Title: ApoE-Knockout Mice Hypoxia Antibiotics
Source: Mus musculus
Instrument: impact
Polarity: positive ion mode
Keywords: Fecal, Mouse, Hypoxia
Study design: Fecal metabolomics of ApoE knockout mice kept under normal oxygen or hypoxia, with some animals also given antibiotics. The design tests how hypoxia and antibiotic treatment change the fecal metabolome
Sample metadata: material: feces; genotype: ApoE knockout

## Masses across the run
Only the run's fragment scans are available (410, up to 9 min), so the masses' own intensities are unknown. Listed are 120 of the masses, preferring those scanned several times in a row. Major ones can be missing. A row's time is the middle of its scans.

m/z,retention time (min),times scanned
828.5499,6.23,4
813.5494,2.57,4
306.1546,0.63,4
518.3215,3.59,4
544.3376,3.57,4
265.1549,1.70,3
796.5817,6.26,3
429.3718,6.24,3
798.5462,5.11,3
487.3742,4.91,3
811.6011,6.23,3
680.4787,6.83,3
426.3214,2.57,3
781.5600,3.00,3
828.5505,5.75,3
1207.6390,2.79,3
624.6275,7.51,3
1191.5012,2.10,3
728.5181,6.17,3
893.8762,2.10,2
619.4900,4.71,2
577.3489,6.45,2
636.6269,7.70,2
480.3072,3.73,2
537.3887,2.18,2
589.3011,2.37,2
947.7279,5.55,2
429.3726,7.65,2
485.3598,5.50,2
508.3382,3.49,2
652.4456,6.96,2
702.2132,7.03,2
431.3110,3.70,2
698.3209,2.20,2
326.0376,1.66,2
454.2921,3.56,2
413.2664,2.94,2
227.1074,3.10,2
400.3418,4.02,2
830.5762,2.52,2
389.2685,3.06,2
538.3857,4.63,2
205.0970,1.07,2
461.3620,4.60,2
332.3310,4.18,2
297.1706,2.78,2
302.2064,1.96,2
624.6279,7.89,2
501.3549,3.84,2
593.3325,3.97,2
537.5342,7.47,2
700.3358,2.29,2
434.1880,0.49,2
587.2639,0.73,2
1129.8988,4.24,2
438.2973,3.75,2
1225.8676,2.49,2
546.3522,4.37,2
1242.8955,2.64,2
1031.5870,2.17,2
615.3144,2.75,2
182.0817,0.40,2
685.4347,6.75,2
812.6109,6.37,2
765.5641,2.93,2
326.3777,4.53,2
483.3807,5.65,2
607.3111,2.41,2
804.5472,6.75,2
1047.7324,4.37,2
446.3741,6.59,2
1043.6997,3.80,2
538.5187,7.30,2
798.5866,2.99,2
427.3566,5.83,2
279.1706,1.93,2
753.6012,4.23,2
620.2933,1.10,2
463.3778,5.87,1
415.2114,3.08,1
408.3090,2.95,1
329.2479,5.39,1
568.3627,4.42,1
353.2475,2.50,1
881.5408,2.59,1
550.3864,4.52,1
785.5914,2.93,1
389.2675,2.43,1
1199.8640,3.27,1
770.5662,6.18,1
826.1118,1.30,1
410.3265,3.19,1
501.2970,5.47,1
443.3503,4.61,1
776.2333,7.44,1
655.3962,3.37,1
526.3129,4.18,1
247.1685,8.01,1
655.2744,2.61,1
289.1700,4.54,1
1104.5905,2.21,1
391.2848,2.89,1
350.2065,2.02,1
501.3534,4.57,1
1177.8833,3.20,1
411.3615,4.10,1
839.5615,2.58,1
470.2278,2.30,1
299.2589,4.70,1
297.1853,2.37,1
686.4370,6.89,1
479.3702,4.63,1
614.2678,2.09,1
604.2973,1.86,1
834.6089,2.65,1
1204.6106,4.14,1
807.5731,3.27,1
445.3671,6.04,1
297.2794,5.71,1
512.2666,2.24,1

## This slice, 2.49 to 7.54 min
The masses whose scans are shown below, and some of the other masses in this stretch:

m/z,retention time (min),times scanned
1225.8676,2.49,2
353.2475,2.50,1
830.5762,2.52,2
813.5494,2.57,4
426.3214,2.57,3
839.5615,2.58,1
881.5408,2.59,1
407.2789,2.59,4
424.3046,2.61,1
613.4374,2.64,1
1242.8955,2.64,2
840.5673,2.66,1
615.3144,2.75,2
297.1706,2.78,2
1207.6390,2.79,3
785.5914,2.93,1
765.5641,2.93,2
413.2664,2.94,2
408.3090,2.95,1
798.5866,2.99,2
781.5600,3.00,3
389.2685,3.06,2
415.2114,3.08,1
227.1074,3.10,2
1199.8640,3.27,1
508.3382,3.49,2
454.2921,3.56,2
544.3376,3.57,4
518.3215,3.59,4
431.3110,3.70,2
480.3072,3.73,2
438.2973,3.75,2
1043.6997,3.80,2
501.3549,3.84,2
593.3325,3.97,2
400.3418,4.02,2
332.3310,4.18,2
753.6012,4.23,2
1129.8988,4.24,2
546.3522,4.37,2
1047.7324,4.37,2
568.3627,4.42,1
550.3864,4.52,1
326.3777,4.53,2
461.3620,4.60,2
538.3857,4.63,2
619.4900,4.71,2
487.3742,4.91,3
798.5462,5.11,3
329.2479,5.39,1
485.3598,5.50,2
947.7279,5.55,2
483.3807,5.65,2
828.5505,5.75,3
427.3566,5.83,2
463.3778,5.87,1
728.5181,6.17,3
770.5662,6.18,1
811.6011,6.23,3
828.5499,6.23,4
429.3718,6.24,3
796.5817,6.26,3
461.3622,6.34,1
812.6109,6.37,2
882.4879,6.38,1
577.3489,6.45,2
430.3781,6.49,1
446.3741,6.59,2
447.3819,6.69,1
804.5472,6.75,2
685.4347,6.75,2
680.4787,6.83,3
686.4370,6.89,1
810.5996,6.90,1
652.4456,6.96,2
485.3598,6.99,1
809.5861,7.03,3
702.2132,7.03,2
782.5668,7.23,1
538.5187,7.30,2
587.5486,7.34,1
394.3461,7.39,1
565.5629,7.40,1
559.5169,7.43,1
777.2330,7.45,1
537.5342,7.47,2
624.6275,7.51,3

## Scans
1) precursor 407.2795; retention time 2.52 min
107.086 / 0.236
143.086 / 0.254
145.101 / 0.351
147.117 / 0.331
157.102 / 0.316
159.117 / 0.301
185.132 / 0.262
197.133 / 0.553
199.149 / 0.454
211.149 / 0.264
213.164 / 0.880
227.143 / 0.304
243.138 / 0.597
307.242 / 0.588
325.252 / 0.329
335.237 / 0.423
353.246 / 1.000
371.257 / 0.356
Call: Putatively 3-alpha-7-beta-12-keto (C24H38O5, [M+H]+): C(CC(C)C1CCC2C3C(O)CC4CC(O)CCC4(C)C3CC(=O)C12C)C(=O)O Isomers are not excluded.
Annotated peaks: m/z 371.257 C24H35O3+; m/z 353.246 C24H33O2+; m/z 335.237 C24H31O+; m/z 325.252 C23H33O+; m/z 307.242 C23H31+; m/z 213.164 C16H21+; m/z 211.149 C16H19+; m/z 199.149 C15H19+; m/z 197.133 C15H17+; m/z 185.132 C14H17+; m/z 159.117 C12H15+; m/z 157.102 C12H13+; m/z 147.117 C11H15+; m/z 145.101 C11H13+; m/z 143.086 C11H11+; m/z 107.086 C8H11+

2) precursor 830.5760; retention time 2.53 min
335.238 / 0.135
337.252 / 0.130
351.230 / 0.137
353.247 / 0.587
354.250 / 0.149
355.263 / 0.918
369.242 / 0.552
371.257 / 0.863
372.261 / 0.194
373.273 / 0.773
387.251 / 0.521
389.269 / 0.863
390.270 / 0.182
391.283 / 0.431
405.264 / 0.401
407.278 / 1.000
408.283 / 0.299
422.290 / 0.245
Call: Appears at about the same time as scan 1, and together they fit one molecule, C24H38O5, as [M+H]+ there and [2M+NH4]+ here. That would make the ion C48H80NO10+.
Annotated peaks: m/z 422.290 C24H40NO5+; m/z 407.278 C24H39O5+; m/z 405.264 C24H37O5+; m/z 391.283 C24H39O4+; m/z 389.269 C24H37O4+; m/z 387.251 C24H35O4+; m/z 373.273 C24H37O3+; m/z 371.257 C24H35O3+; m/z 369.242 C24H33O3+; m/z 355.263 C24H35O2+; m/z 353.247 C24H33O2+; m/z 351.230 C24H31O2+; m/z 337.252 C24H33O+; m/z 335.238 C24H31O+

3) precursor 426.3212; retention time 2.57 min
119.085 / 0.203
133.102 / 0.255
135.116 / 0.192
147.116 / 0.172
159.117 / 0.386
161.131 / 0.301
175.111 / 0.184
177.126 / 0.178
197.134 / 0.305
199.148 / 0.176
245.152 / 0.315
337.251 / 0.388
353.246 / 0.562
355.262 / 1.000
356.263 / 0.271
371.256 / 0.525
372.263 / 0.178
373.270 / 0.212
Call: Likely formula C24H40O5 ([M+NH4]+, ion C24H44NO5+). (p = 0.85).
Annotated peaks: m/z 355.262 C24H35O2+; m/z 337.251 C24H33O+; m/z 199.148 C15H19+; m/z 197.134 C15H17+; m/z 175.111 C12H15O+; m/z 159.117 C12H15+; m/z 147.116 C11H15+; m/z 135.116 C10H15+; m/z 133.102 C10H13+; m/z 119.085 C9H11+
Chance of each structure for C24H40O5 [M+NH4]+: Muricholic acid, CC(CCC(=O)O)C1CCC2C3C(O)C(O)C4CC(O)CCC4(C)C3CCC12C, p=13%; CC(CCC(=O)O)C1CC(O)C2C3CCC4CC(O)CCC4(C)C3C(O)CC12C, p=6%; avicholic acid, CC(CCC(=O)O)C1C(O)CC2C3C(O)CC4CC(O)CCC4(C)C3CCC21C, p=5%; 1beta,3alpha,7alpha-Trihydroxy-5beta-cholan-24-oic Acid, CC(CCC(=O)O)C1CCC2C3C(O)CC4CC(O)CC(O)C4(C)C3CCC12C, p=5%; 1,3,12-Trihydroxycholan-24-oic acid, CC(CCC(=O)O)C1CCC2C3CCC4CC(O)CC(O)C4(C)C3CC(O)C12C, p=4%; other, p=67%

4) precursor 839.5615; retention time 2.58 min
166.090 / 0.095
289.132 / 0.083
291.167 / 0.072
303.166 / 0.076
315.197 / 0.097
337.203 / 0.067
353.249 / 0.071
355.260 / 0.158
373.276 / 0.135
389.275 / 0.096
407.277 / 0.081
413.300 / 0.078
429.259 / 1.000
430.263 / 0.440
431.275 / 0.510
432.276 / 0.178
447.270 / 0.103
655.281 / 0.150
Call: Comes out with scan 3, and together they fit one molecule, C24H40O5, as [M+NH4]+ there and [2M+Na]+ here. That would make the ion C48H80NaO10+.
Annotated peaks: m/z 413.300 C25H42NaO3+; m/z 373.276 C24H37O3+; m/z 355.260 C22H36NaO2+; m/z 353.249 C24H33O2+; m/z 337.203 C19H29O5+; m/z 315.197 C20H27O3+

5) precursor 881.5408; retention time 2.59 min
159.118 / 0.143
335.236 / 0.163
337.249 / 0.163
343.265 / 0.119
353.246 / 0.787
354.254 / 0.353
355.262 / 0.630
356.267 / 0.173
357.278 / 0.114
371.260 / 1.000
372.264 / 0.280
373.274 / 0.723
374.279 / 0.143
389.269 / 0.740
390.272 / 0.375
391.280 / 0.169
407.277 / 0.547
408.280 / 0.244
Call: Best ion formula, uncertain: C49H78NaO12+. This ion alone may not settle the call. (p = 0.64).
Annotated peaks: m/z 391.280 C22H40NaO4+; m/z 371.260 C24H35O3+; m/z 343.265 C23H35O2+; m/z 337.249 C22H34NaO+; m/z 159.118 C12H15+

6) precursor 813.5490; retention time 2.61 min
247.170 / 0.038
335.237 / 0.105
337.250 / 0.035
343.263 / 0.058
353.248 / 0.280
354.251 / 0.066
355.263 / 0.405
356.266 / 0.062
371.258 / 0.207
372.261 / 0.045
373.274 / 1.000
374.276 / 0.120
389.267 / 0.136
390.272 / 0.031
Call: Appears at about the same time as scan 1, and the two masses fit one molecule, C24H38O5, as [M+H]+ there and [2M+H]+ here. So this ion is probably C48H77O10+.
Annotated peaks: m/z 389.267 C24H37O4+; m/z 373.274 C24H37O3+; m/z 371.258 C24H35O3+; m/z 355.263 C24H35O2+; m/z 353.248 C24H33O2+; m/z 343.263 C23H35O2+; m/z 335.237 C24H31O+
Chance of each structure for C24H38O5 [2M+H]+: CC(CCC(=O)O)C1CCC2C3C(O)C(=O)C4CC(O)CCC4(C)C3CCC12C, p=11%; other, p=89%

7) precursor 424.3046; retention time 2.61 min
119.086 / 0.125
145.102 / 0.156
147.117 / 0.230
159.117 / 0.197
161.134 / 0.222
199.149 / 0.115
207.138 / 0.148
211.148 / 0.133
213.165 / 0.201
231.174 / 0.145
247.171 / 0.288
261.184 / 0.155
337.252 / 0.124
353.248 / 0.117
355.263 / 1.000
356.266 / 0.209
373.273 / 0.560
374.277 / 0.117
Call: Comes out with scan 1, and the two masses fit one molecule, C24H38O5, as [M+H]+ there and [M+NH4]+ here. That would make the ion C24H42NO5+.
Annotated peaks: m/z 353.248 C24H33O2+; m/z 261.184 C17H25O2+; m/z 247.171 C16H23O2+; m/z 231.174 C16H23O+; m/z 213.165 C16H21+; m/z 211.148 C16H19+; m/z 207.138 C13H19O2+; m/z 199.149 C15H19+; m/z 161.134 C12H17+; m/z 159.117 C12H15+; m/z 147.117 C11H15+; m/z 145.102 C11H13+; m/z 119.086 C9H11+

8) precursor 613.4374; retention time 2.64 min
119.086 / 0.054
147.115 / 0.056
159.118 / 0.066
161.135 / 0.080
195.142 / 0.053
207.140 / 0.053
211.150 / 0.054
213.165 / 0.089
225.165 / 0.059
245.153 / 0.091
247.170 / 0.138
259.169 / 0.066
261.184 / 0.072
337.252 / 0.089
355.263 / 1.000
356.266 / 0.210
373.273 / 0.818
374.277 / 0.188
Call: Small ions: 159.118 C12H15+, 119.086 C9H11+.

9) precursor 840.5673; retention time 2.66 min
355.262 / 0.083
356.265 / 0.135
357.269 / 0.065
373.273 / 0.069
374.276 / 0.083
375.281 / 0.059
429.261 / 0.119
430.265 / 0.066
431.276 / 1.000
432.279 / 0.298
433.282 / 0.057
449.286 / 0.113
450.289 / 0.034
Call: Ion formula C48H80NaO10+; adduct and structure open. The selected precursor is its M+1 isotope peak. (p = 0.96)

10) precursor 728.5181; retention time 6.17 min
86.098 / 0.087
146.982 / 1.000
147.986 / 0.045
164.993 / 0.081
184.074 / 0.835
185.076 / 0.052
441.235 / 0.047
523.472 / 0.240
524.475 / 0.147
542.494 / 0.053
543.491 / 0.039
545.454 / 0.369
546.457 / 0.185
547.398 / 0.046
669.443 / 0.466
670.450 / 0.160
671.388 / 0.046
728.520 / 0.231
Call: Likely formula C38H76NO8P ([M+Na]+, ion C38H76NNaO8P+). (p = 0.74).
Annotated peaks: m/z 728.520 C38H76NNaO8P+ precursor; m/z 669.443 C35H67NaO8P+; m/z 164.993 C2H7NaO5P+; m/z 146.982 C2H5NaO4P+; m/z 86.098 C5H12N+

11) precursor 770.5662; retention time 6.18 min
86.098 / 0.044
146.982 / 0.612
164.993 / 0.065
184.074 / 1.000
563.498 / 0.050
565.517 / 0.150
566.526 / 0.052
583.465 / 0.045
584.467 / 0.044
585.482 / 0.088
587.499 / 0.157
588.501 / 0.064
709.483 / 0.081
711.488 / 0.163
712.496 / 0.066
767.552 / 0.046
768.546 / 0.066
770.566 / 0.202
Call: Best ion formula, uncertain: C43H81NO8P+.
Annotated peaks: m/z 770.566 C43H81NO8P+ precursor; m/z 712.496 C39H71NO8P+; m/z 584.467 C30H67NO7P+; m/z 565.517 C36H69O4+; m/z 184.074 C5H15NO4P+; m/z 86.098 C5H12N+

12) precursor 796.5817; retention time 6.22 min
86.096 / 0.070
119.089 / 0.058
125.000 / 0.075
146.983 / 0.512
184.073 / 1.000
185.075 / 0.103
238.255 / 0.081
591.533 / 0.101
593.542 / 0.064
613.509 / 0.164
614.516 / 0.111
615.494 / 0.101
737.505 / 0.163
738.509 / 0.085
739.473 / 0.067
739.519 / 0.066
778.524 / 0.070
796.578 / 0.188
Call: Best ion formula, uncertain: C45H83NO8P+.
Annotated peaks: m/z 796.578 C45H83NO8P+ precursor; m/z 738.509 C41H73NO8P+; m/z 614.516 C39H68NO4+; m/z 591.533 C38H71O4+; m/z 238.255 C16H32N+; m/z 184.073 C5H15NO4P+; m/z 146.983 C4H4O4P+; m/z 125.000 C2H6O4P+; m/z 86.096 C5H12N+

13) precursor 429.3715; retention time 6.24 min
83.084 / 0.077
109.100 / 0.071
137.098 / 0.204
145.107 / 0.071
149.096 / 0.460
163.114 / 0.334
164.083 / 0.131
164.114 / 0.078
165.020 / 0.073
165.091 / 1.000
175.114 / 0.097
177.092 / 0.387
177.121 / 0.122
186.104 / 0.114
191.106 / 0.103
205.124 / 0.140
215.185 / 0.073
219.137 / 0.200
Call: Likely formula C29H48O2 ([M+H]+, ion C29H49O2+). (p = 0.74). Likely class: Prenol lipids.
Annotated peaks: m/z 219.137 C14H19O2+; m/z 205.124 C13H17O2+; m/z 191.106 C12H15O2+; m/z 177.092 C11H13O2+; m/z 165.091 C10H13O2+; m/z 149.096 C10H13O+; m/z 109.100 C8H13+

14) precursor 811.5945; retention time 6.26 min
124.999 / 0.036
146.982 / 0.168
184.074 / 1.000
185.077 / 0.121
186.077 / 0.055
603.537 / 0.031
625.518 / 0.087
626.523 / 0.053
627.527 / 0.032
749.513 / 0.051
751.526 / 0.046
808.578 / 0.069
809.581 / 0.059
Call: Best ion formula, uncertain: C45H84N2O8P+.
Annotated peaks: m/z 751.526 C43H76O8P+; m/z 184.074 C5H15NO4P+

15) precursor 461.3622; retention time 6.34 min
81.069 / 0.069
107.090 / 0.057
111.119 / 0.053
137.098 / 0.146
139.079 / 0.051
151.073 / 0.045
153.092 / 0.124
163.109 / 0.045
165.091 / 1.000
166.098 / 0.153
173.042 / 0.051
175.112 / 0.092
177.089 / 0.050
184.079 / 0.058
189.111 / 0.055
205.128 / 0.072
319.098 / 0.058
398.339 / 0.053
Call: Likely formula C29H48O4 ([M+H]+, ion C29H49O4+). (p = 0.80).
Annotated peaks: m/z 189.111 C9H17O4+; m/z 175.112 C12H15O+; m/z 165.091 C10H13O2+; m/z 153.092 C9H13O2+; m/z 81.069 C6H9+
Chance of each structure for C29H48O4 [M+H]+: 13'-carboxy-alpha-tocopherol, Cc1c(C)c2c(c(C)c1O)CCC(C)(CCCC(C)CCCC(C)CCCC(C)C(=O)O)O2, p=40%; Cc1c(O)cc2c(c1C)OC(C)(CCCC(C)C(CCC(C)CCCC(C)C)C(=O)O)CC2, p=10%; other, p=50%

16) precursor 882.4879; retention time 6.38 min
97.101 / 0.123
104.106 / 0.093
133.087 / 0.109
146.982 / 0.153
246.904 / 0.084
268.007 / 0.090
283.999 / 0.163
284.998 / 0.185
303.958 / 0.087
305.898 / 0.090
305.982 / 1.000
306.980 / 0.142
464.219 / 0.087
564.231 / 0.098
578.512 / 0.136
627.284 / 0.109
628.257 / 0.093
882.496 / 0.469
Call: Small ions: 104.106 C5H14NO+, 97.101 C7H13+.

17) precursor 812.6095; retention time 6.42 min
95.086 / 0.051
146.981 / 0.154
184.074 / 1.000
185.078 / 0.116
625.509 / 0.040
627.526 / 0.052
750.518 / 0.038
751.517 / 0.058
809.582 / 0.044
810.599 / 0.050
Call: Best ion formula, uncertain: C46H87NO8P+. (p = 0.60).
Annotated peaks: m/z 184.074 C5H15NO4P+; m/z 95.086 C7H11+

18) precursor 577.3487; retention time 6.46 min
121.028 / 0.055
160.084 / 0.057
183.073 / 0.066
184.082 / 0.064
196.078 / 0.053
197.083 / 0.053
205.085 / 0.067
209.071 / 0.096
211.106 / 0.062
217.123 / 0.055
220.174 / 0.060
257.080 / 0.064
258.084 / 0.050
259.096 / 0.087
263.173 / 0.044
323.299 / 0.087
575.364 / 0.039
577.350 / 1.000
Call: Best ion formula, uncertain: C34H50NaO6+. This ion alone may not settle the call.

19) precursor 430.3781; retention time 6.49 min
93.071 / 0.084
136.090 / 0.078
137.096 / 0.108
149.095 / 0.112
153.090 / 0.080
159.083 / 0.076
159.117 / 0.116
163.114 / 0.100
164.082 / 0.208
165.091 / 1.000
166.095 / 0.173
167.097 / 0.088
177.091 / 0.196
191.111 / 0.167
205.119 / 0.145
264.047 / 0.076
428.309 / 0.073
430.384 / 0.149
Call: Best ion formula, uncertain: C29H49O2+. The selected precursor is its M+1 isotope peak. (p = 0.66)

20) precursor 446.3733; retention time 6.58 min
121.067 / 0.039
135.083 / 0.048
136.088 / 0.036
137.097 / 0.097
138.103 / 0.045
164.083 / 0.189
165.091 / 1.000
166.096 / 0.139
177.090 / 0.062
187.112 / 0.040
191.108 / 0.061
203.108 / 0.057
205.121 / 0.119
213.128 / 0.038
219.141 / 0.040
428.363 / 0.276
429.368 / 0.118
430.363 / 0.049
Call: Best ion formula, uncertain: C29H49O3+. The selected precursor is its M+1 isotope peak. (p = 0.60)

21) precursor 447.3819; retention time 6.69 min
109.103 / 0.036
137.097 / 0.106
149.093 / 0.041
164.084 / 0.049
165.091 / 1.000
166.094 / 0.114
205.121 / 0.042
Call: Likely formula C29H50O3 ([M+H]+, ion C29H51O3+). A better scan would help confirm this. (p = 0.82).
Annotated peaks: m/z 205.121 C13H17O2+; m/z 165.091 C10H13O2+; m/z 137.097 C9H13O+
Chance of each structure for C29H50O3 [M+H]+: Cc1c(C)c2c(c(C)c1O)CCC(C)(CCCC(C)CC(O)CC(C)CCCC(C)C)O2, p=21%; 13-hydroxy-alpha-tocopherol, Cc1c(C)c2c(c(C)c1O)CCC(C)(CCCC(C)CCCC(C)CCCC(C)CO)O2, p=8%; Cc1c(C)c2c(c(C)c1O)CCC(C)(CCCC(C)CCCC(C)CCC(O)C(C)C)O2, p=5%; Cc1c(C)c2c(c(C)c1O)CCC(C)(CCCC(C)CCCC(C)CCCC(C)(C)O)O2, p=5%; other, p=61%

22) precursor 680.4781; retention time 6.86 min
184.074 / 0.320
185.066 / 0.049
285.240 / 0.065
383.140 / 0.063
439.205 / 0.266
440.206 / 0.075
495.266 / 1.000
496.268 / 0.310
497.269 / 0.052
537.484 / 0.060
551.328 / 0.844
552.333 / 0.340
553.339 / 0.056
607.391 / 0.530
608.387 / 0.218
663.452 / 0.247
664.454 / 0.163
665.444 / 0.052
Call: Best ion formula, uncertain: C42H67NO4P+. (p = 0.86).
Annotated peaks: m/z 664.454 C41H63NO4P+; m/z 663.452 C42H64O4P+; m/z 608.387 C37H55NO4P+; m/z 607.391 C38H56O4P+; m/z 551.328 C34H48O4P+; m/z 495.266 C30H40O4P+; m/z 439.205 C26H32O4P+; m/z 383.140 C22H24O4P+; m/z 184.074 C5H15NO4P+

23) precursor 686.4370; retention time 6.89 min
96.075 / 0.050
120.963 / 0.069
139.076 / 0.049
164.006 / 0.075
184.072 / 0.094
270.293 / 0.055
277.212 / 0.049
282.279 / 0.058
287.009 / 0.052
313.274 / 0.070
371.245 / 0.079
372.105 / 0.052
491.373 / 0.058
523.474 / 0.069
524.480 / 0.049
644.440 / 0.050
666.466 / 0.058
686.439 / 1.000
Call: A weak lead: PS 30:2, C36H66NO10P, [M+H-H2O]+.

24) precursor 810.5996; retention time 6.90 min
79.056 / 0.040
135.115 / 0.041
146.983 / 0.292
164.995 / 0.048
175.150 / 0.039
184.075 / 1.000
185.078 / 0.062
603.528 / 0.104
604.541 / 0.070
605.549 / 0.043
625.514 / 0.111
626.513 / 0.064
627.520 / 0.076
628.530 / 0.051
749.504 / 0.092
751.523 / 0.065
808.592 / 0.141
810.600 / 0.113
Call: Likely formula C46H84NO8P ([M+H]+, ion C46H85NO8P+). (p = 0.88). Likely class: Glycerophospholipids.
Annotated peaks: m/z 810.600 C46H85NO8P+ precursor; m/z 751.523 C43H76O8P+; m/z 628.530 C40H70NO4+; m/z 625.514 C34H74O7P+; m/z 605.549 C39H73O4+; m/z 604.541 C35H75NO4P+; m/z 164.995 C4H6O5P+

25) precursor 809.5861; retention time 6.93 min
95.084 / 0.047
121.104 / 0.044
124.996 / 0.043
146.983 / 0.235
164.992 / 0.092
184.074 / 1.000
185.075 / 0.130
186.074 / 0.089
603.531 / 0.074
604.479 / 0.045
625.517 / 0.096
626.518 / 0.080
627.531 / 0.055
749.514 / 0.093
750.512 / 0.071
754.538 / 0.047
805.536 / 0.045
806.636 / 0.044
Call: Best ion formula, uncertain: C45H82N2O8P+. A better scan would help confirm this. (p = 0.82).
Annotated peaks: m/z 754.538 C42H77NO8P+; m/z 750.512 C42H73NO8P+; m/z 749.514 C43H74O8P+; m/z 184.074 C5H15NO4P+; m/z 146.983 C4H4O4P+

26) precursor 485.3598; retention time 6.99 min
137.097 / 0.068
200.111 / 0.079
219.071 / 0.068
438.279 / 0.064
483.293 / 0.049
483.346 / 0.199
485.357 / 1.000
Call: Best ion formula, uncertain: C29H50NaO4+. This ion alone may not settle the call.

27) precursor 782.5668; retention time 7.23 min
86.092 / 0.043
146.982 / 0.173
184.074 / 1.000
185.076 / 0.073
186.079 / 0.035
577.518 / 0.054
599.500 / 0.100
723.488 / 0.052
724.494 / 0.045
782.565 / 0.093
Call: Best ion formula, uncertain: C42H82NNaO8P+. (p = 0.64).
Annotated peaks: m/z 782.565 C42H82NNaO8P+ precursor; m/z 724.494 C38H72NNaO8P+; m/z 146.982 C2H5NaO4P+

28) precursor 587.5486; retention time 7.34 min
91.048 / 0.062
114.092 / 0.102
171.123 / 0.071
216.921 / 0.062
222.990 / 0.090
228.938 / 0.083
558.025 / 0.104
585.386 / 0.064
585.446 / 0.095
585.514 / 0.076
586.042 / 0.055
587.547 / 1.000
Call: Best ion formula, uncertain: C36H72N2NaO2+. This ion alone may not settle the call.

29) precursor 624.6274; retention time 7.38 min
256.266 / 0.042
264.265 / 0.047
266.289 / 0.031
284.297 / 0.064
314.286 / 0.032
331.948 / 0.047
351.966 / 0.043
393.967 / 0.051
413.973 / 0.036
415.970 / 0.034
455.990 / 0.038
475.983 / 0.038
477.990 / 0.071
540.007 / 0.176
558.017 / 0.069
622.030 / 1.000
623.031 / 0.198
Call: Best ion formula, uncertain: C40H82NO3+. Much of the strong signal is not assigned to this ion.

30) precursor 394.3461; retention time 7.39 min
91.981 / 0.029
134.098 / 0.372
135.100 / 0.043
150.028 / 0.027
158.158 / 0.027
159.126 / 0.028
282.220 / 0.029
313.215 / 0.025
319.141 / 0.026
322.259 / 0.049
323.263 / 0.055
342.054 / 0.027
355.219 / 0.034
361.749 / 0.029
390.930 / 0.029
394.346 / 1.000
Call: Tentatively DODPA, CC(C)(C)CC(C)(C)c1ccc(Nc2ccc(C(C)(C)CC(C)(C)C)cc2)cc1 (C28H43N, [M+H]+). A better scan would help confirm this. (p = 0.64).
Annotated peaks: m/z 394.346 C28H44N+ precursor; m/z 282.220 C20H28N+; m/z 134.098 C9H12N+
Chance of each structure for C28H43N [M+H]+: DODPA, CC(C)(C)CC(C)(C)c1ccc(Nc2ccc(C(C)(C)CC(C)(C)C)cc2)cc1, p=64%; other, p=36%

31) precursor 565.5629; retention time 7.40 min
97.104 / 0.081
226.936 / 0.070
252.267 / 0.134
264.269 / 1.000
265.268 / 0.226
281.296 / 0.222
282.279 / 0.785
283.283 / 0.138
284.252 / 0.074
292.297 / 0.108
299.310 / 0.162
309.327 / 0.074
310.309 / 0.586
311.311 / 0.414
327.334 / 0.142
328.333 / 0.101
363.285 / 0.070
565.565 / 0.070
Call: [M+H]+ of C36H72N2O2; a weak lead is N-[2-(hexadecanoylamino)ethyl]octadecanamide, CCCCCCCCCCCCCCCCCC(=O)NCCNC(=O)CCCCCCCCCCCCCCC or something close to it. (p = 0.63).
Annotated peaks: m/z 565.565 C36H73N2O2+ precursor; m/z 310.309 C20H40NO+; m/z 309.327 C20H41N2+; m/z 282.279 C18H36NO+; m/z 281.296 C18H37N2+; m/z 264.269 C18H34N+; m/z 252.267 C17H34N+

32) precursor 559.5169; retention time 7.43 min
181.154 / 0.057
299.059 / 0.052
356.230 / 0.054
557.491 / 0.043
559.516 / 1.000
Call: Best ion formula, uncertain: C34H68N2NaO2+. This ion alone may not settle the call.

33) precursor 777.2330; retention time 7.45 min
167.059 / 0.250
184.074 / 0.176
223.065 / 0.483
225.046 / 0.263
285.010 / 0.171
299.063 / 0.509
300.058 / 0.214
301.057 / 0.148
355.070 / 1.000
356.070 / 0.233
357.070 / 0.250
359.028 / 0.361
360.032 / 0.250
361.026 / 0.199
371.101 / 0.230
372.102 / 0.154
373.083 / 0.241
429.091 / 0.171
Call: Likely siloxane background ion. (p = 0.95)

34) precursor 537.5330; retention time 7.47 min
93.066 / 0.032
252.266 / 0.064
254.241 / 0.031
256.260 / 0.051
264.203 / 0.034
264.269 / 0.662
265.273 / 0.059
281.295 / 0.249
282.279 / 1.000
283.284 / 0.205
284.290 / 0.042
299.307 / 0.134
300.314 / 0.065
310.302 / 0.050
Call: Best ion formula, uncertain: C34H69N2O2+. (p = 0.63).
Annotated peaks: m/z 299.307 C18H39N2O+; m/z 282.279 C18H36NO+; m/z 281.295 C18H37N2+; m/z 264.269 C18H34N+
Chance of each structure for C34H68N2O2 [M+H]+: N-[2-(hexadecanoylamino)ethyl]hexadecanamide, CCCCCCCCCCCCCCCC(=O)NCCNC(=O)CCCCCCCCCCCCCCC, p=33%; N-(2-aminoethyl)-N-hexadecanoylhexadecanamide, CCCCCCCCCCCCCCCC(=O)N(CCN)C(=O)CCCCCCCCCCCCCCC, p=4%; other, p=63%

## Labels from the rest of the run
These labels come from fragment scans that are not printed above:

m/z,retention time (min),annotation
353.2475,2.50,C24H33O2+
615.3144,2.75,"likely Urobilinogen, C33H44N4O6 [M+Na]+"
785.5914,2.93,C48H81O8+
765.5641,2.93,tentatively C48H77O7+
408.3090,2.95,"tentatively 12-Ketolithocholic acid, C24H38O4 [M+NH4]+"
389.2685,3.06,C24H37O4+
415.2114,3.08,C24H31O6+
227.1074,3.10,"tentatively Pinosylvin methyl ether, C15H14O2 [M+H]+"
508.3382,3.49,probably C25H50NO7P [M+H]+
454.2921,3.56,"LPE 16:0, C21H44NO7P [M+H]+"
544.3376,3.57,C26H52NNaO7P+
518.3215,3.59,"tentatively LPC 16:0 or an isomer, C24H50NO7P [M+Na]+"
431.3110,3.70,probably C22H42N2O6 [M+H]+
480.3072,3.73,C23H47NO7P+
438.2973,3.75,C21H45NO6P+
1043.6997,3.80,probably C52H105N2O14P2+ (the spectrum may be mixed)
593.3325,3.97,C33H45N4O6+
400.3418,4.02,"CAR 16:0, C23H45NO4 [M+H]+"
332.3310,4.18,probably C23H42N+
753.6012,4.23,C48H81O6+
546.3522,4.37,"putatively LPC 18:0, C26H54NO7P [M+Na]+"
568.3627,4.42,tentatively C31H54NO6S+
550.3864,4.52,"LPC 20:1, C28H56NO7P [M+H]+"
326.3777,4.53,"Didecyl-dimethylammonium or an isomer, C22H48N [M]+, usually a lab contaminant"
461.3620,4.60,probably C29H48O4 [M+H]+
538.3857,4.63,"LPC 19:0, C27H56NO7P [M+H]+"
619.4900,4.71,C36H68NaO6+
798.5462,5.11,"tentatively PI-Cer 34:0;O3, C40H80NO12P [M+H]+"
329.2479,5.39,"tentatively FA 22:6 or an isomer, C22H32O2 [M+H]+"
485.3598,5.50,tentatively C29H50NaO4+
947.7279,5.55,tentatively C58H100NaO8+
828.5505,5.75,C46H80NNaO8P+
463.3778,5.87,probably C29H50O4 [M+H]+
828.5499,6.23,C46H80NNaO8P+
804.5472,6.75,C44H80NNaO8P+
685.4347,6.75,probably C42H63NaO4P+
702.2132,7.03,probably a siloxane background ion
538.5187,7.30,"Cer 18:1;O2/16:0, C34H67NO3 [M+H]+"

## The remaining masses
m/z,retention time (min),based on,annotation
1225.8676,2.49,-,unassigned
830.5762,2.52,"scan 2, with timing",probably [2M+NH4]+ of the molecule that gives 407.2789 (putatively 3-alpha-7-beta-12-keto)
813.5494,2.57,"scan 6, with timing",probably [2M+H]+ of the molecule that gives 407.2789 (putatively 3-alpha-7-beta-12-keto)
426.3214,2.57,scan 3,probably C24H40O5 [M+NH4]+
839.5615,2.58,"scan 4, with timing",probably [2M+Na]+ of the molecule that gives 426.3214 (C24H40O5)
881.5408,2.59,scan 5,tentatively C49H78NaO12+
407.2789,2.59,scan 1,"putatively 3-alpha-7-beta-12-keto, C24H38O5 [M+H]+"
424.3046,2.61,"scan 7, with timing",probably [M+NH4]+ of the molecule that gives 407.2789 (putatively 3-alpha-7-beta-12-keto)
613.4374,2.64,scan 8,unassigned
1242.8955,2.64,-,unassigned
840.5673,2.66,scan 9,perhaps an isotope peak of C48H80NaO10+
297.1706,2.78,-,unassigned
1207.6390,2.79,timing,probably [2M+Na]+ of the molecule that gives 615.3144 (likely Urobilinogen)
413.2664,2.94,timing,probably [M+Na]+ of the molecule that gives 408.3090 (tentatively 12-Ketolithocholic acid)
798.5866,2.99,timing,probably [2M+NH4]+ of the molecule that gives 408.3090 (tentatively 12-Ketolithocholic acid)
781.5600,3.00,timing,probably [2M+H]+ of the molecule that gives 408.3090 (tentatively 12-Ketolithocholic acid)
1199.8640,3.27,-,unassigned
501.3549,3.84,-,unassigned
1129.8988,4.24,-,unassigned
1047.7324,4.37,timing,probably [2M+H]+ of the molecule that gives 546.3522 (putatively LPC 18:0)
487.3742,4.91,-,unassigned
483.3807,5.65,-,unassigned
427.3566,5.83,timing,probably [M+H-2H2O]+ of the molecule that gives 463.3778 (C29H50O4)
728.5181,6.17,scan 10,probably C38H76NO8P [M+Na]+
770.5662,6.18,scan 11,tentatively C43H81NO8P+
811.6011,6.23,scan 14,tentatively C45H84N2O8P+
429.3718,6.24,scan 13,probably C29H48O2 [M+H]+
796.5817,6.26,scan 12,tentatively C45H83NO8P+
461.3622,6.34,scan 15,probably C29H48O4 [M+H]+
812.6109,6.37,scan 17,tentatively C46H87NO8P+
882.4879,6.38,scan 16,unassigned
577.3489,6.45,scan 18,tentatively C34H50NaO6+
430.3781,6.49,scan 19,perhaps an isotope peak of C29H49O2+
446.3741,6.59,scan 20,perhaps an isotope peak of C29H49O3+
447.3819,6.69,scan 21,probably C29H50O3 [M+H]+
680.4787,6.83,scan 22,tentatively C42H67NO4P+
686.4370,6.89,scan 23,"tentatively PS 30:2, C36H66NO10P [M+H-H2O]+"
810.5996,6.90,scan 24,probably C46H84NO8P [M+H]+
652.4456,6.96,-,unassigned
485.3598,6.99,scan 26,tentatively C29H50NaO4+
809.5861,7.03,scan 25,tentatively C45H82N2O8P+
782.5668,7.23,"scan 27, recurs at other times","tentatively C42H82NNaO8P+ (perhaps background, or a peak's tail)"
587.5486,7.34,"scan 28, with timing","probably [M+Na]+ of the molecule that gives 565.5629 (tentatively N-[2-(hexadecanoylamino)ethyl]octadecanamide or an isomer), usually a lab contaminant"
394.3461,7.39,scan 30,"tentatively DODPA, C28H43N [M+H]+, usually a lab contaminant"
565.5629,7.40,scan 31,"tentatively N-[2-(hexadecanoylamino)ethyl]octadecanamide or an isomer, C36H72N2O2 [M+H]+, usually a lab contaminant"
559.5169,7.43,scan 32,tentatively C34H68N2NaO2+
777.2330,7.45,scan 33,probably a siloxane background ion
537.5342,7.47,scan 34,tentatively C34H69N2O2+
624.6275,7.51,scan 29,tentatively C40H82NO3+ (the spectrum may be mixed)

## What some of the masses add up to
- At 2.57 min, 2 masses probably come from one molecule, C24H40O5: 426.3214 [M+NH4]+ and 839.5615 [2M+Na]+.
- At 2.59 min, 4 masses probably come from one molecule, putatively 3-alpha-7-beta-12-keto (C24H38O5): 407.2789 [M+H]+, 424.3046 [M+NH4]+, 813.5494 [2M+H]+ and 830.5762 [2M+NH4]+.
- At 2.75 min, 2 masses probably come from one molecule, likely Urobilinogen (C33H44N4O6): 615.3144 [M+Na]+ and 1207.6390 [2M+Na]+.
- At 2.95 min, 4 masses probably come from one molecule, tentatively 12-Ketolithocholic acid (C24H38O4): 408.3090 [M+NH4]+, 413.2664 [M+Na]+, 781.5600 [2M+H]+ and 798.5866 [2M+NH4]+.
- At 4.37 min, 2 masses probably come from one molecule, putatively LPC 18:0 (C26H54NO7P): 546.3522 [M+Na]+ and 1047.7324 [2M+H]+.
- At 5.87 min, 2 masses probably come from one molecule, C29H50O4: 463.3778 [M+H]+ and 427.3566 [M+H-2H2O]+.
- At 7.40 min, 2 masses probably come from one molecule, tentatively N-[2-(hexadecanoylamino)ethyl]octadecanamide or an isomer (C36H72N2O2), usually a lab contaminant: 565.5629 [M+H]+ and 587.5486 [M+Na]+.